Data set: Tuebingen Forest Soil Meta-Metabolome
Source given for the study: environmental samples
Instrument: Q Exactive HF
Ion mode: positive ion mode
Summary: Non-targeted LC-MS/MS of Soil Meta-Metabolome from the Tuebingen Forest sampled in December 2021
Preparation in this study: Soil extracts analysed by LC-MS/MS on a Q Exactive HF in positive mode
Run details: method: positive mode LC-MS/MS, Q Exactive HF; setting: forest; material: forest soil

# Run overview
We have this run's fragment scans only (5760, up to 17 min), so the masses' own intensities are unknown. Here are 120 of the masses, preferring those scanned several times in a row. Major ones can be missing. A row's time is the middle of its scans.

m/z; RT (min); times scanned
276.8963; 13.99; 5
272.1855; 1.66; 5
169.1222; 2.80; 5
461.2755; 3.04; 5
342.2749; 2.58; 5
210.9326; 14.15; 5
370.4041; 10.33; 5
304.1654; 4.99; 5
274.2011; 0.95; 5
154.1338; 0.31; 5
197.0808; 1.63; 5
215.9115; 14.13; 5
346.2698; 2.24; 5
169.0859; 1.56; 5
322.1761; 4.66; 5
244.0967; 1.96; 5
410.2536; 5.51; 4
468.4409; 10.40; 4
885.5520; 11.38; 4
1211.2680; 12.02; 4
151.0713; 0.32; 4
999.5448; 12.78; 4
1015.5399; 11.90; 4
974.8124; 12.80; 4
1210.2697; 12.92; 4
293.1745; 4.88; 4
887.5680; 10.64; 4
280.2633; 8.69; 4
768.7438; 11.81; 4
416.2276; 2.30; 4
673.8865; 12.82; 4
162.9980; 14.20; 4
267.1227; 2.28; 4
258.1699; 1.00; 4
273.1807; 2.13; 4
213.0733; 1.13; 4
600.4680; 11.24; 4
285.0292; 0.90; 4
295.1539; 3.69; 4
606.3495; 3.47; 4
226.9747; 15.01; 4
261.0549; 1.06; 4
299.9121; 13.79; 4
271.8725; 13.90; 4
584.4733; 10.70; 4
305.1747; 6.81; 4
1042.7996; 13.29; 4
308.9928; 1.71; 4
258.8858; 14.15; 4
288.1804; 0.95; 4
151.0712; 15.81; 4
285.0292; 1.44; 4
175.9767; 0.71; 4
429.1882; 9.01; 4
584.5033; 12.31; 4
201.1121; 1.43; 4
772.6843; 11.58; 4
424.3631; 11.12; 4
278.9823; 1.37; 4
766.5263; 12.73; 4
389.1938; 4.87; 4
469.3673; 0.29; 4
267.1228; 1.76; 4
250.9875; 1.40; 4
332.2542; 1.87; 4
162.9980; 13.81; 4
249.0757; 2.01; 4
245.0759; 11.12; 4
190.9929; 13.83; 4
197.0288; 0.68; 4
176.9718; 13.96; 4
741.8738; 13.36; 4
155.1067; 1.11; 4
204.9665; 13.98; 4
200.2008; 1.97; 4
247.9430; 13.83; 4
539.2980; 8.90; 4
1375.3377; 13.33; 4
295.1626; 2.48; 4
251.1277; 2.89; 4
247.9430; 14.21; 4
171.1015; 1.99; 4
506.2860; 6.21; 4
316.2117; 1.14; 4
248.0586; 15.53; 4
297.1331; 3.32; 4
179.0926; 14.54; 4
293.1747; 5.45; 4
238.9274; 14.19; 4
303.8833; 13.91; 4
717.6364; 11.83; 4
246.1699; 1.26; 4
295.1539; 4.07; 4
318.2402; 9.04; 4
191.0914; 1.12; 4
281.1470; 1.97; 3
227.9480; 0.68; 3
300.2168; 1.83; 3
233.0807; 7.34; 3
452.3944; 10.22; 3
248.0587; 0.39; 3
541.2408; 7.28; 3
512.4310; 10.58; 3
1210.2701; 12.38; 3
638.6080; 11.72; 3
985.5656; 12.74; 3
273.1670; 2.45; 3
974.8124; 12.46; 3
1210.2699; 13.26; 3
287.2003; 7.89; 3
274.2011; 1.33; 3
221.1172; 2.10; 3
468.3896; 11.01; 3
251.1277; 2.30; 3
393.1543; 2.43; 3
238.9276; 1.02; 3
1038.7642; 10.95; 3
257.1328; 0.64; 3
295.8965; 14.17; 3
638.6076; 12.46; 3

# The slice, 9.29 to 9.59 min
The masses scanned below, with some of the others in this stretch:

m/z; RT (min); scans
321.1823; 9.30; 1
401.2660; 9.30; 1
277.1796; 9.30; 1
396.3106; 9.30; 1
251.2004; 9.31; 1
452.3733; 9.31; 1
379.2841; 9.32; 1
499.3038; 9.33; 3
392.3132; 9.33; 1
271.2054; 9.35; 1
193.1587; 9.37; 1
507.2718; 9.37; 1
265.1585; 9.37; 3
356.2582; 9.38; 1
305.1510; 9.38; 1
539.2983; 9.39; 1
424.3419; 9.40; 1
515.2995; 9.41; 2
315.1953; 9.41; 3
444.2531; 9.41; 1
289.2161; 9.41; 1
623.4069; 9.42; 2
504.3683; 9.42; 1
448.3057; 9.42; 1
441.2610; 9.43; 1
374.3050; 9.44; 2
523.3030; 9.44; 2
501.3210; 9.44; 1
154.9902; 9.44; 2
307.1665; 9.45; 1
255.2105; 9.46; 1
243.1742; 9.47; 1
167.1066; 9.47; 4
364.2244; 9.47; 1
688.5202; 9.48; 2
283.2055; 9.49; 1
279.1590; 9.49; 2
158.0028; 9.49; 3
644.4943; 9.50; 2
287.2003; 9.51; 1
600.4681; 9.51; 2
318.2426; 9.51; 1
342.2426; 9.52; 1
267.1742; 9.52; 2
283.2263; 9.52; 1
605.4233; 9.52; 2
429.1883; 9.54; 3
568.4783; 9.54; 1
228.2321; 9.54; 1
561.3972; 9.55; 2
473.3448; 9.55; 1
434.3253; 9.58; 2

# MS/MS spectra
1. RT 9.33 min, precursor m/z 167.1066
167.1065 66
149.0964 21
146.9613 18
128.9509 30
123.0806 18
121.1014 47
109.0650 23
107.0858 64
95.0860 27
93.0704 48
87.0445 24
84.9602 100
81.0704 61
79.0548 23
C10H15O2+; most likely C10H14O2 as [M+H]+. No structure assigned.
Annotated peaks:
- 79.0548 C6H7+ (loss of C4H8O2)
- 81.0704 C6H9+ (loss of C4H6O2)
- 87.0445 C4H7O2+ (loss of C6H8)
- 93.0704 C7H9+ (loss of C3H6O2)
- 95.0860 C7H11+ (loss of C3H4O2)
- 107.0858 C8H11+ (loss of C2H4O2)
- 109.0650 C7H9O+ (loss of C3H6O)
- 167.1065 C10H15O2+ (precursor)

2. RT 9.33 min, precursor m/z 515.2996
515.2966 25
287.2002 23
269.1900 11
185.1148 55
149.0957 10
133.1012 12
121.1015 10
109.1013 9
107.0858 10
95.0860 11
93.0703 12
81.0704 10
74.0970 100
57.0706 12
Tentative composition C30H43O7+. Much of the strong signal is not assigned to this ion.

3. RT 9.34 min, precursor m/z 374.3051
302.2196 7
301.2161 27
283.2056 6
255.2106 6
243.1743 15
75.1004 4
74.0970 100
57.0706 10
Ion formula C24H40NO2+; adduct and structure open. A better scan would help confirm this.
Annotated peaks:
- 57.0706 C4H9+
- 74.0970 C4H12N+
- 243.1743 C17H23O+ (loss of C7H17NO)
- 255.2106 C19H27+ (loss of C5H13NO2)
- 301.2161 C20H29O2+ (loss of C4H11N)

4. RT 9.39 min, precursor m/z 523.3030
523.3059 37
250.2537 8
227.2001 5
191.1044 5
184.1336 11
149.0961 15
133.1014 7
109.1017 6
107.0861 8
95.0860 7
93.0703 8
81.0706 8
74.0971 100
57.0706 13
Tentative composition C30H44NaO6+. Another ion of the same compound would help confirm this. Much of the strong signal is not assigned to this ion.

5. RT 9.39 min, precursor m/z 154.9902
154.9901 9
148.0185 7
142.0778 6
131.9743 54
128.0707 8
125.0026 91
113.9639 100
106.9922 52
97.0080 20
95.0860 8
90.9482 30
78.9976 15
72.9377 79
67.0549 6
Reads as iron adduct ion (FeC4H7N2O+).

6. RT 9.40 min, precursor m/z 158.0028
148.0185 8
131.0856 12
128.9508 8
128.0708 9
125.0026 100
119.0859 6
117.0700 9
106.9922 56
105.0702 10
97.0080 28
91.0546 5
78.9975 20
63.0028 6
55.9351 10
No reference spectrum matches. No formula scored well.

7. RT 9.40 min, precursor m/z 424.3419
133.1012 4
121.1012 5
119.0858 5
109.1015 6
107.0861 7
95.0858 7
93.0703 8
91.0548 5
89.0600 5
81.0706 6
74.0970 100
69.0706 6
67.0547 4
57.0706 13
Ion formula C25H46NO4+; adduct and structure open.
Annotated peaks:
- 57.0706 C4H9+
- 67.0547 C5H7+
- 69.0706 C5H9+
- 81.0706 C6H9+
- 91.0548 C7H7+
- 93.0703 C7H9+
- 95.0858 C7H11+
- 107.0861 C8H11+
- 109.1015 C8H13+
- 119.0858 C9H11+

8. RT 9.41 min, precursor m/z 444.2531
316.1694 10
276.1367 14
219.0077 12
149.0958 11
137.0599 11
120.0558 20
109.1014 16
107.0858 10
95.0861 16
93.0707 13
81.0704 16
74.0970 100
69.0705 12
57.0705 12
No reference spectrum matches. Tentative formulas, best first: C21H38N3O5S+ 0.13. Small ions: 120.0558 C6H6N3+, 109.1014 C8H13+, 107.0858 C8H11+, 95.0861 C7H11+, 81.0704 C6H9+, 74.0970 C4H12N+, 69.0705 C5H9+, 57.0705 C4H9+.

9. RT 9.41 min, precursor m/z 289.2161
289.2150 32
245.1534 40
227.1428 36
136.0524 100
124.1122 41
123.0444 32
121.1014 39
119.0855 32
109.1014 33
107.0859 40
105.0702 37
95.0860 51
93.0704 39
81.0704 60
Ion formula C19H29O2+; adduct and structure open.
Annotated peaks:
- 81.0704 C6H9+
- 93.0704 C7H9+ (loss of C12H20O2)
- 95.0860 C7H11+ (loss of C12H18O2)
- 105.0702 C8H9+ (loss of C11H20O2)
- 107.0859 C8H11+ (loss of C11H18O2)
- 109.1014 C8H13+ (loss of C11H16O2)
- 119.0855 C9H11+ (loss of C10H18O2)
- 123.0444 C7H7O2+ (loss of C12H22)
- 136.0524 C8H8O2+•
- 227.1428 C16H19O+
- 245.1534 C16H21O2+ (loss of C3H8)
- 289.2150 C19H29O2+ (precursor)

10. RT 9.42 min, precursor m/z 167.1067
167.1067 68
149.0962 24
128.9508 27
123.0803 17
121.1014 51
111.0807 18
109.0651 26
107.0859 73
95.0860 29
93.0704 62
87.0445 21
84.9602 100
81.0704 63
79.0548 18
C10H15O2+; most likely C10H14O2 as [M+H]+. No structure assigned.
Annotated peaks:
- 79.0548 C6H7+ (loss of C4H8O2)
- 81.0704 C6H9+ (loss of C4H6O2)
- 87.0445 C4H7O2+ (loss of C6H8)
- 93.0704 C7H9+ (loss of C3H6O2)
- 95.0860 C7H11+ (loss of C3H4O2)
- 107.0859 C8H11+ (loss of C2H4O2)
- 109.0651 C7H9O+ (loss of C3H6O)
- 111.0807 C7H11O+ (loss of C3H4O)
- 167.1067 C10H15O2+ (precursor)

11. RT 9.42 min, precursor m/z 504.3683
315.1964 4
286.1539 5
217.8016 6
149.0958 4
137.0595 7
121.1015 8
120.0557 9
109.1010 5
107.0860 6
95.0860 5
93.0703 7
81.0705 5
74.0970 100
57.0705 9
Tentative composition C30H50NO5+.
Annotated peaks:
- 57.0705 C4H9+
- 74.0970 C4H12N+
- 81.0705 C6H9+
- 93.0703 C7H9+
- 95.0860 C7H11+
- 107.0860 C8H11+
- 109.1010 C8H13+
- 137.0595 C8H9O2+
- 315.1964 C20H27O3+ (loss of C10H23NO2)

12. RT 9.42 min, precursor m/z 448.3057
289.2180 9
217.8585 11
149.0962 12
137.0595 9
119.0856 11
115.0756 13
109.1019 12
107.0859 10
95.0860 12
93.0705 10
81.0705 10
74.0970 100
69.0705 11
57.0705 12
Ion formula C26H42NO5+; adduct and structure open.
Annotated peaks:
- 57.0705 C4H9+
- 69.0705 C5H9+
- 74.0970 C4H12N+
- 81.0705 C6H9+
- 93.0705 C7H9+
- 95.0860 C7H11+
- 107.0859 C8H11+
- 109.1019 C8H13+
- 115.0756 C6H11O2+
- 119.0856 C9H11+
- 137.0595 C8H9O2+

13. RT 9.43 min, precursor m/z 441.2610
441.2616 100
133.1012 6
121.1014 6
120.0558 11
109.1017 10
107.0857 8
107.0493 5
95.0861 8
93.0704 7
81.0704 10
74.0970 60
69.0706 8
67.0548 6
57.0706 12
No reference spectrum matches. Tentative formulas, best first: C23H33N6O3+ 0.09. Small ions: 120.0558 C6H6N3+, 109.1017 C8H13+, 107.0857 C8H11+, 107.0493 C7H7O+, 95.0861 C7H11+, 93.0704 C7H9+, 81.0704 C6H9+, 74.0970 C4H12N+, 67.0548 C5H7+.

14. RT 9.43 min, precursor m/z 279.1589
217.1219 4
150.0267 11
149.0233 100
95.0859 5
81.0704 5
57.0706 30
[M+H]+ of C16H22O4; a weak lead is Dibutyl phthalate, CCCCOC(=O)c1ccccc1C(=O)OCCCC or something close to it. Likely class: Benzene and substituted derivatives.
Annotated peaks:
- 57.0706 C4H9+
- 81.0704 C6H9+ (loss of C10H14O4)
- 95.0859 C7H11+ (loss of C9H12O4)
- 149.0233 C8H5O3+ (loss of C8H18O)
- 217.1219 C14H17O2+ (loss of C2H6O2)

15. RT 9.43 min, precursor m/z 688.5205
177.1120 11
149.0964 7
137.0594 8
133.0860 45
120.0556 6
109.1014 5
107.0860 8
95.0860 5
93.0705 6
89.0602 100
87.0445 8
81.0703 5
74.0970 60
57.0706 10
Tentative composition C34H74NO12+.
Annotated peaks:
- 57.0706 C4H9+
- 81.0703 C6H9+
- 87.0445 C4H7O2+
- 89.0602 C4H9O2+
- 93.0705 C7H9+
- 95.0860 C7H11+
- 107.0860 C8H11+
- 109.1014 C8H13+
- 137.0594 C8H9O2+
- 177.1120 C8H17O4+

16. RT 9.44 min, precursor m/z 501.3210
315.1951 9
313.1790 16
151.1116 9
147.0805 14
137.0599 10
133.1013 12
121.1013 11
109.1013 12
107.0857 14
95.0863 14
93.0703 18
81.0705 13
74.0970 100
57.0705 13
Tentative composition C30H45O6+.
Structure candidates, most likely first:
- C=C(C)CC=CC(=C)CC(C)C1OC(=O)C(C)C=CC=CC(O)C(O)C=CCCC2CCC(O2)C1O as [M+H]+: 0.06
- Cucurbitacin F, CC(C)(O)C=CC(=O)C(C)(O)C1C(O)CC2(C)C3CC=C4C(CC(O)C(O)C4(C)C)C3(C)C(=O)CC12C as [M+H-H2O]+: 0.05
- something else: 0.89
Annotated peaks:
- 57.0705 C4H9+
- 81.0705 C6H9+
- 93.0703 C7H9+
- 95.0863 C7H11+
- 107.0857 C8H11+
- 109.1013 C8H13+
- 137.0599 C8H9O2+
- 151.1116 C10H15O+

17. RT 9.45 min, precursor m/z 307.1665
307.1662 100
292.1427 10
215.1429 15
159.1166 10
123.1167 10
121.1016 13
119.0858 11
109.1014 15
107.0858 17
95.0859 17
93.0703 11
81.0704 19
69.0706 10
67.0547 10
Ion formula C19H24NaO2+; adduct and structure open. Another ion of the same compound would help confirm this.
Annotated peaks:
- 67.0547 C5H7+
- 69.0706 C5H9+
- 81.0704 C6H9+
- 93.0703 C7H9+
- 95.0859 C7H11+
- 107.0858 C8H11+
- 109.1014 C8H13+ (loss of C11H11NaO2)
- 119.0858 C9H11+ (loss of C10H13NaO2)
- 123.1167 C9H15+ (loss of C10H9NaO2)
- 215.1429 C15H19O+ (loss of C4H5NaO)
- 307.1662 C19H24NaO2+ (precursor)

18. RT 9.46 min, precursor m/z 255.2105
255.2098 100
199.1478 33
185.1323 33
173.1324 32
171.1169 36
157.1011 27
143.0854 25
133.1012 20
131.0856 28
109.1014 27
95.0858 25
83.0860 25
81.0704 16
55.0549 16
Ion formula C19H27+; adduct and structure open.
Annotated peaks:
- 55.0549 C4H7+
- 81.0704 C6H9+ (loss of C13H18)
- 83.0860 C6H11+ (loss of C13H16)
- 95.0858 C7H11+ (loss of C12H16)
- 109.1014 C8H13+ (loss of C11H14)
- 143.0854 C11H11+ (loss of C8H16)
- 157.1011 C12H13+ (loss of C7H14)
- 171.1169 C13H15+ (loss of C6H12)
- 173.1324 C13H17+ (loss of C6H10)
- 185.1323 C14H17+ (loss of C5H10)
- 199.1478 C15H19+ (loss of C4H8)
- 255.2098 C19H27+ (precursor)

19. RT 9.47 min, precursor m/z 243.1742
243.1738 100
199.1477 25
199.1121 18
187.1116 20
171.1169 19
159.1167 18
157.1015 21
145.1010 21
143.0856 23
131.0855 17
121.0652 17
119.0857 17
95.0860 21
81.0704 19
Ion formula C17H23O+; adduct and structure open.
Annotated peaks:
- 81.0704 C6H9+ (loss of C11H14O)
- 95.0860 C7H11+ (loss of C10H12O)
- 119.0857 C9H11+ (loss of C8H12O)
- 121.0652 C8H9O+ (loss of C9H14)
- 143.0856 C11H11+ (loss of C6H12O)
- 157.1015 C12H13+ (loss of C5H10O)
- 171.1169 C13H15+ (loss of C4H8O)
- 187.1116 C13H15O+ (loss of C4H8)
- 199.1121 C14H15O+ (loss of C3H8)
- 199.1477 C15H19+ (loss of C2H4O)
- 243.1738 C17H23O+ (precursor)

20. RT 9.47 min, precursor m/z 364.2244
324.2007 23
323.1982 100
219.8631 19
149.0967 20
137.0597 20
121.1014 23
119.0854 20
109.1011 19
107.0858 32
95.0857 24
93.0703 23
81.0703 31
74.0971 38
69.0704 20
Tentative composition C22H31NNaO2+. Another ion of the same compound would help confirm this.
Annotated peaks:
- 69.0704 C5H9+
- 74.0971 C4H12N+
- 81.0703 C6H9+
- 93.0703 C7H9+
- 95.0857 C7H11+
- 107.0858 C8H11+
- 109.1011 C8H13+
- 119.0854 C9H11+
- 137.0597 C8H9O2+
- 323.1982 C20H28NaO2+ (loss of C2H3N)

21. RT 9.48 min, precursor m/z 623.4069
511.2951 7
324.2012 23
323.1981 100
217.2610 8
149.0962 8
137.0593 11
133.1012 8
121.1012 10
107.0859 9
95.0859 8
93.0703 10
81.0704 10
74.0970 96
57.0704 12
Tentative composition C40H56NaO4+. Another ion of the same compound would help confirm this.
Annotated peaks:
- 57.0704 C4H9+
- 81.0704 C6H9+
- 93.0703 C7H9+
- 95.0859 C7H11+
- 107.0859 C8H11+
- 137.0593 C8H9O2+
- 323.1981 C20H28NaO2+

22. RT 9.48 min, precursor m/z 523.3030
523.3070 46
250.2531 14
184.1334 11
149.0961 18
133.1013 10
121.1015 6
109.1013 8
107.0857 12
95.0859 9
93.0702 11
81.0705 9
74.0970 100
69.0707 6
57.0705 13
Tentative composition C30H44NaO6+. Another ion of the same compound would help confirm this. Much of the strong signal is not assigned to this ion.

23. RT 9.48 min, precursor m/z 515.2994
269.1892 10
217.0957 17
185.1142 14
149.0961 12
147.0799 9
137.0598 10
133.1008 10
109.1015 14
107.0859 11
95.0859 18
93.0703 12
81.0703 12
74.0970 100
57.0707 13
Tentative composition C30H43O7+.

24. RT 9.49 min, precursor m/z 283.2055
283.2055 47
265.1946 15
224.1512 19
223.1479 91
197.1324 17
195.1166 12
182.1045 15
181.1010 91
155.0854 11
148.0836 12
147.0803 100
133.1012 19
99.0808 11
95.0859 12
Ion formula C20H27O+; adduct and structure open. Likely class: Prenol lipids.
Annotated peaks:
- 95.0859 C7H11+ (loss of C13H16O)
- 99.0808 C6H11O+ (loss of C14H16)
- 155.0854 C12H11+ (loss of C8H16O)
- 181.1010 C14H13+ (loss of C6H14O)
- 195.1166 C15H15+ (loss of C5H12O)
- 197.1324 C15H17+ (loss of C5H10O)
- 223.1479 C17H19+ (loss of C3H8O)
- 283.2055 C20H27O+ (precursor)

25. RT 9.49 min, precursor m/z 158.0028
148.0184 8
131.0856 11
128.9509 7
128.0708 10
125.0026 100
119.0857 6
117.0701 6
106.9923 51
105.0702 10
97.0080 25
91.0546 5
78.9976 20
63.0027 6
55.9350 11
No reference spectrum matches. No formula scored well.

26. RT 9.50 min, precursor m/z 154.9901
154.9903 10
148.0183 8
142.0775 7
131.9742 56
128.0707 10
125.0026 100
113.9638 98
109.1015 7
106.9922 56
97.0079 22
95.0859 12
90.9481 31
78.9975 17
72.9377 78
Reads as iron adduct ion (FeC4H7N2O+).

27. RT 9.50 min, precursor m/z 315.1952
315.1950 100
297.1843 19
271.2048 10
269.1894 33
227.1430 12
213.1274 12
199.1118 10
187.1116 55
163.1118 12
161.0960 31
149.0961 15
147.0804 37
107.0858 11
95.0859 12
C20H27O3+; most likely C20H26O3 as [M+H]+. No structure assigned. Likely class: Prenol lipids.
Annotated peaks:
- 95.0859 C7H11+
- 107.0858 C8H11+
- 161.0960 C11H13O+ (loss of C9H14O2)
- 163.1118 C11H15O+ (loss of C9H12O2)
- 187.1116 C13H15O+ (loss of C7H12O2)
- 199.1118 C14H15O+ (loss of C6H12O2)
- 213.1274 C15H17O+ (loss of C5H10O2)
- 227.1430 C16H19O+ (loss of C4H8O2)
- 315.1950 C20H27O3+ (precursor)

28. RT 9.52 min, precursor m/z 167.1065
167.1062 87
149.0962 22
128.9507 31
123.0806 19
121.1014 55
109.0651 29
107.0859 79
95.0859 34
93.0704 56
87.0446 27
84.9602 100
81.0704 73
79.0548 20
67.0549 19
C10H15O2+; most likely C10H14O2 as [M+H]+. No structure assigned.
Annotated peaks:
- 67.0549 C5H7+ (loss of C5H8O2)
- 79.0548 C6H7+ (loss of C4H8O2)
- 81.0704 C6H9+ (loss of C4H6O2)
- 87.0446 C4H7O2+ (loss of C6H8)
- 93.0704 C7H9+ (loss of C3H6O2)
- 95.0859 C7H11+ (loss of C3H4O2)
- 107.0859 C8H11+ (loss of C2H4O2)
- 109.0651 C7H9O+ (loss of C3H6O)
- 167.1062 C10H15O2+ (precursor)

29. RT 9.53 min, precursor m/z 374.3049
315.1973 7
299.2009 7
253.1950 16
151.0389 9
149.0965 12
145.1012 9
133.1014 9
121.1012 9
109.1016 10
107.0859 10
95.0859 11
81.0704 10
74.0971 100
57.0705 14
Ion formula C24H40NO2+; adduct and structure open.
Annotated peaks:
- 57.0705 C4H9+
- 74.0971 C4H12N+
- 81.0704 C6H9+
- 95.0859 C7H11+
- 107.0859 C8H11+
- 109.1016 C8H13+

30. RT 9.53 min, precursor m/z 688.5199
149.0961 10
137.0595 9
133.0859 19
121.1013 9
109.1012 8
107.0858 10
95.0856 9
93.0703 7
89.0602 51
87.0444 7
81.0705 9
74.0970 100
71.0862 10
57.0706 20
Tentative composition C34H74NO12+.
Annotated peaks:
- 57.0706 C4H9+
- 71.0862 C5H11+
- 81.0705 C6H9+
- 87.0444 C4H7O2+
- 89.0602 C4H9O2+
- 93.0703 C7H9+
- 95.0856 C7H11+
- 107.0858 C8H11+
- 109.1012 C8H13+
- 137.0595 C8H9O2+

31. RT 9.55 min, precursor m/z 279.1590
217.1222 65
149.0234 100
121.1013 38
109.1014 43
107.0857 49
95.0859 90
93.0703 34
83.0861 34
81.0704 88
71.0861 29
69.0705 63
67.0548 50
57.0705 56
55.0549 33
C16H23O4+; most likely C16H22O4 as [M+H]+. No structure assigned. A better scan would help confirm this.
Structure candidates for C16H22O4 [M+H]+, most likely first:
- bis(2-methylpropyl) benzene-1,4-dicarboxylate, CC(C)COC(=O)c1ccc(C(=O)OCC(C)C)cc1: 0.04
- Dibutyl phthalate, CCCCOC(=O)c1ccccc1C(=O)OCCCC: 0.03
- Dibutyl terephthalate, CCCCOC(=O)c1ccc(C(=O)OCCCC)cc1: 0.03
- something else: 0.90
Annotated peaks:
- 55.0549 C4H7+
- 57.0705 C4H9+
- 67.0548 C5H7+
- 69.0705 C5H9+
- 71.0861 C5H11+
- 81.0704 C6H9+ (loss of C10H14O4)
- 83.0861 C6H11+ (loss of C10H12O4)
- 93.0703 C7H9+ (loss of C9H14O4)
- 95.0859 C7H11+ (loss of C9H12O4)
- 107.0857 C8H11+ (loss of C8H12O4)
- 109.1014 C8H13+ (loss of C8H10O4)
- 149.0234 C8H5O3+ (loss of C8H18O)
- 217.1222 C14H17O2+ (loss of C2H6O2)

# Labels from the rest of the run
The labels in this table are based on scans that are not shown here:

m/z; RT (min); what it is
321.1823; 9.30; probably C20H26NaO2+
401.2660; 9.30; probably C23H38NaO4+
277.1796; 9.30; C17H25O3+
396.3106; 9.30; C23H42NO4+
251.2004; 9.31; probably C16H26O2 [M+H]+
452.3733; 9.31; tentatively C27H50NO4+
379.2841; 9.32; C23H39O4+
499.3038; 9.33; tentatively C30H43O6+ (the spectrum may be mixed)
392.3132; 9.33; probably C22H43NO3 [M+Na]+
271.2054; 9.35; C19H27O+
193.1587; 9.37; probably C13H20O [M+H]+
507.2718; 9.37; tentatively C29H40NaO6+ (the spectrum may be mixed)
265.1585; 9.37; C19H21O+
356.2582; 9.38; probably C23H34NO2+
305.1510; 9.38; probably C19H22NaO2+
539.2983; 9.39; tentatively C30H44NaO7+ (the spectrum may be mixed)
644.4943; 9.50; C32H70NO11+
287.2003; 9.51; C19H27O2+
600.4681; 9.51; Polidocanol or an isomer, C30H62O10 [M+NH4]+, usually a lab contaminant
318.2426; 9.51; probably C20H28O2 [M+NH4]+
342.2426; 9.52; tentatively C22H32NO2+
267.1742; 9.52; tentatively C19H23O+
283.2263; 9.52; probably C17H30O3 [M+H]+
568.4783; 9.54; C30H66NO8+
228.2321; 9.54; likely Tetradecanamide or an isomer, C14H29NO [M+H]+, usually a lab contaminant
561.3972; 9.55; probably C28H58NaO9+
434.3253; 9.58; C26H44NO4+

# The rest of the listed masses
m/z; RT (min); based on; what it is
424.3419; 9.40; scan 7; C25H46NO4+
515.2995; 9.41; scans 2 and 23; tentatively C30H43O7+ (the spectrum may be mixed)
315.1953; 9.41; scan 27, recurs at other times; probably C20H26O3 [M+H]+ (perhaps background, or a peak's tail)
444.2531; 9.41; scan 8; unknown
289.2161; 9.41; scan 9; C19H29O2+
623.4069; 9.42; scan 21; tentatively C40H56NaO4+
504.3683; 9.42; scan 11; tentatively C30H50NO5+
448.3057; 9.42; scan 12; C26H42NO5+
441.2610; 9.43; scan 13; unknown
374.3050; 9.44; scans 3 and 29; probably C24H40NO2+
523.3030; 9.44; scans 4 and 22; tentatively C30H44NaO6+ (the spectrum may be mixed)
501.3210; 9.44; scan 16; tentatively C30H45O6+
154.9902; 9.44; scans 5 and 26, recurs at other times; probably an iron adduct ion (perhaps background, or a peak's tail)
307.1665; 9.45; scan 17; probably C19H24NaO2+
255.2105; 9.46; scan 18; C19H27+
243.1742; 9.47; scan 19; C17H23O+
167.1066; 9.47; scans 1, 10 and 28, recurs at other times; probably C10H14O2 [M+H]+ (perhaps background, or a peak's tail)
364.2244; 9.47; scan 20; tentatively C22H31NNaO2+
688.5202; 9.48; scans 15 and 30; tentatively C34H74NO12+
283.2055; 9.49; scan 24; C20H27O+
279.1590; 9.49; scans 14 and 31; tentatively Dibutyl phthalate or an isomer, C16H22O4 [M+H]+, usually a lab contaminant
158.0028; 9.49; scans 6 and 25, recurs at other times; unknown (perhaps background, or a peak's tail)
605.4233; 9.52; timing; probably [M+Na]+ of the molecule that gives 600.4681 (Polidocanol or an isomer), usually a lab contaminant
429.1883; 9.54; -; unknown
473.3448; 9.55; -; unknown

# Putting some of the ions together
- At 9.51 min, 2 masses probably come from one molecule, Polidocanol or an isomer (C30H62O10), usually a lab contaminant: 600.4681 [M+NH4]+ and 605.4233 [M+Na]+.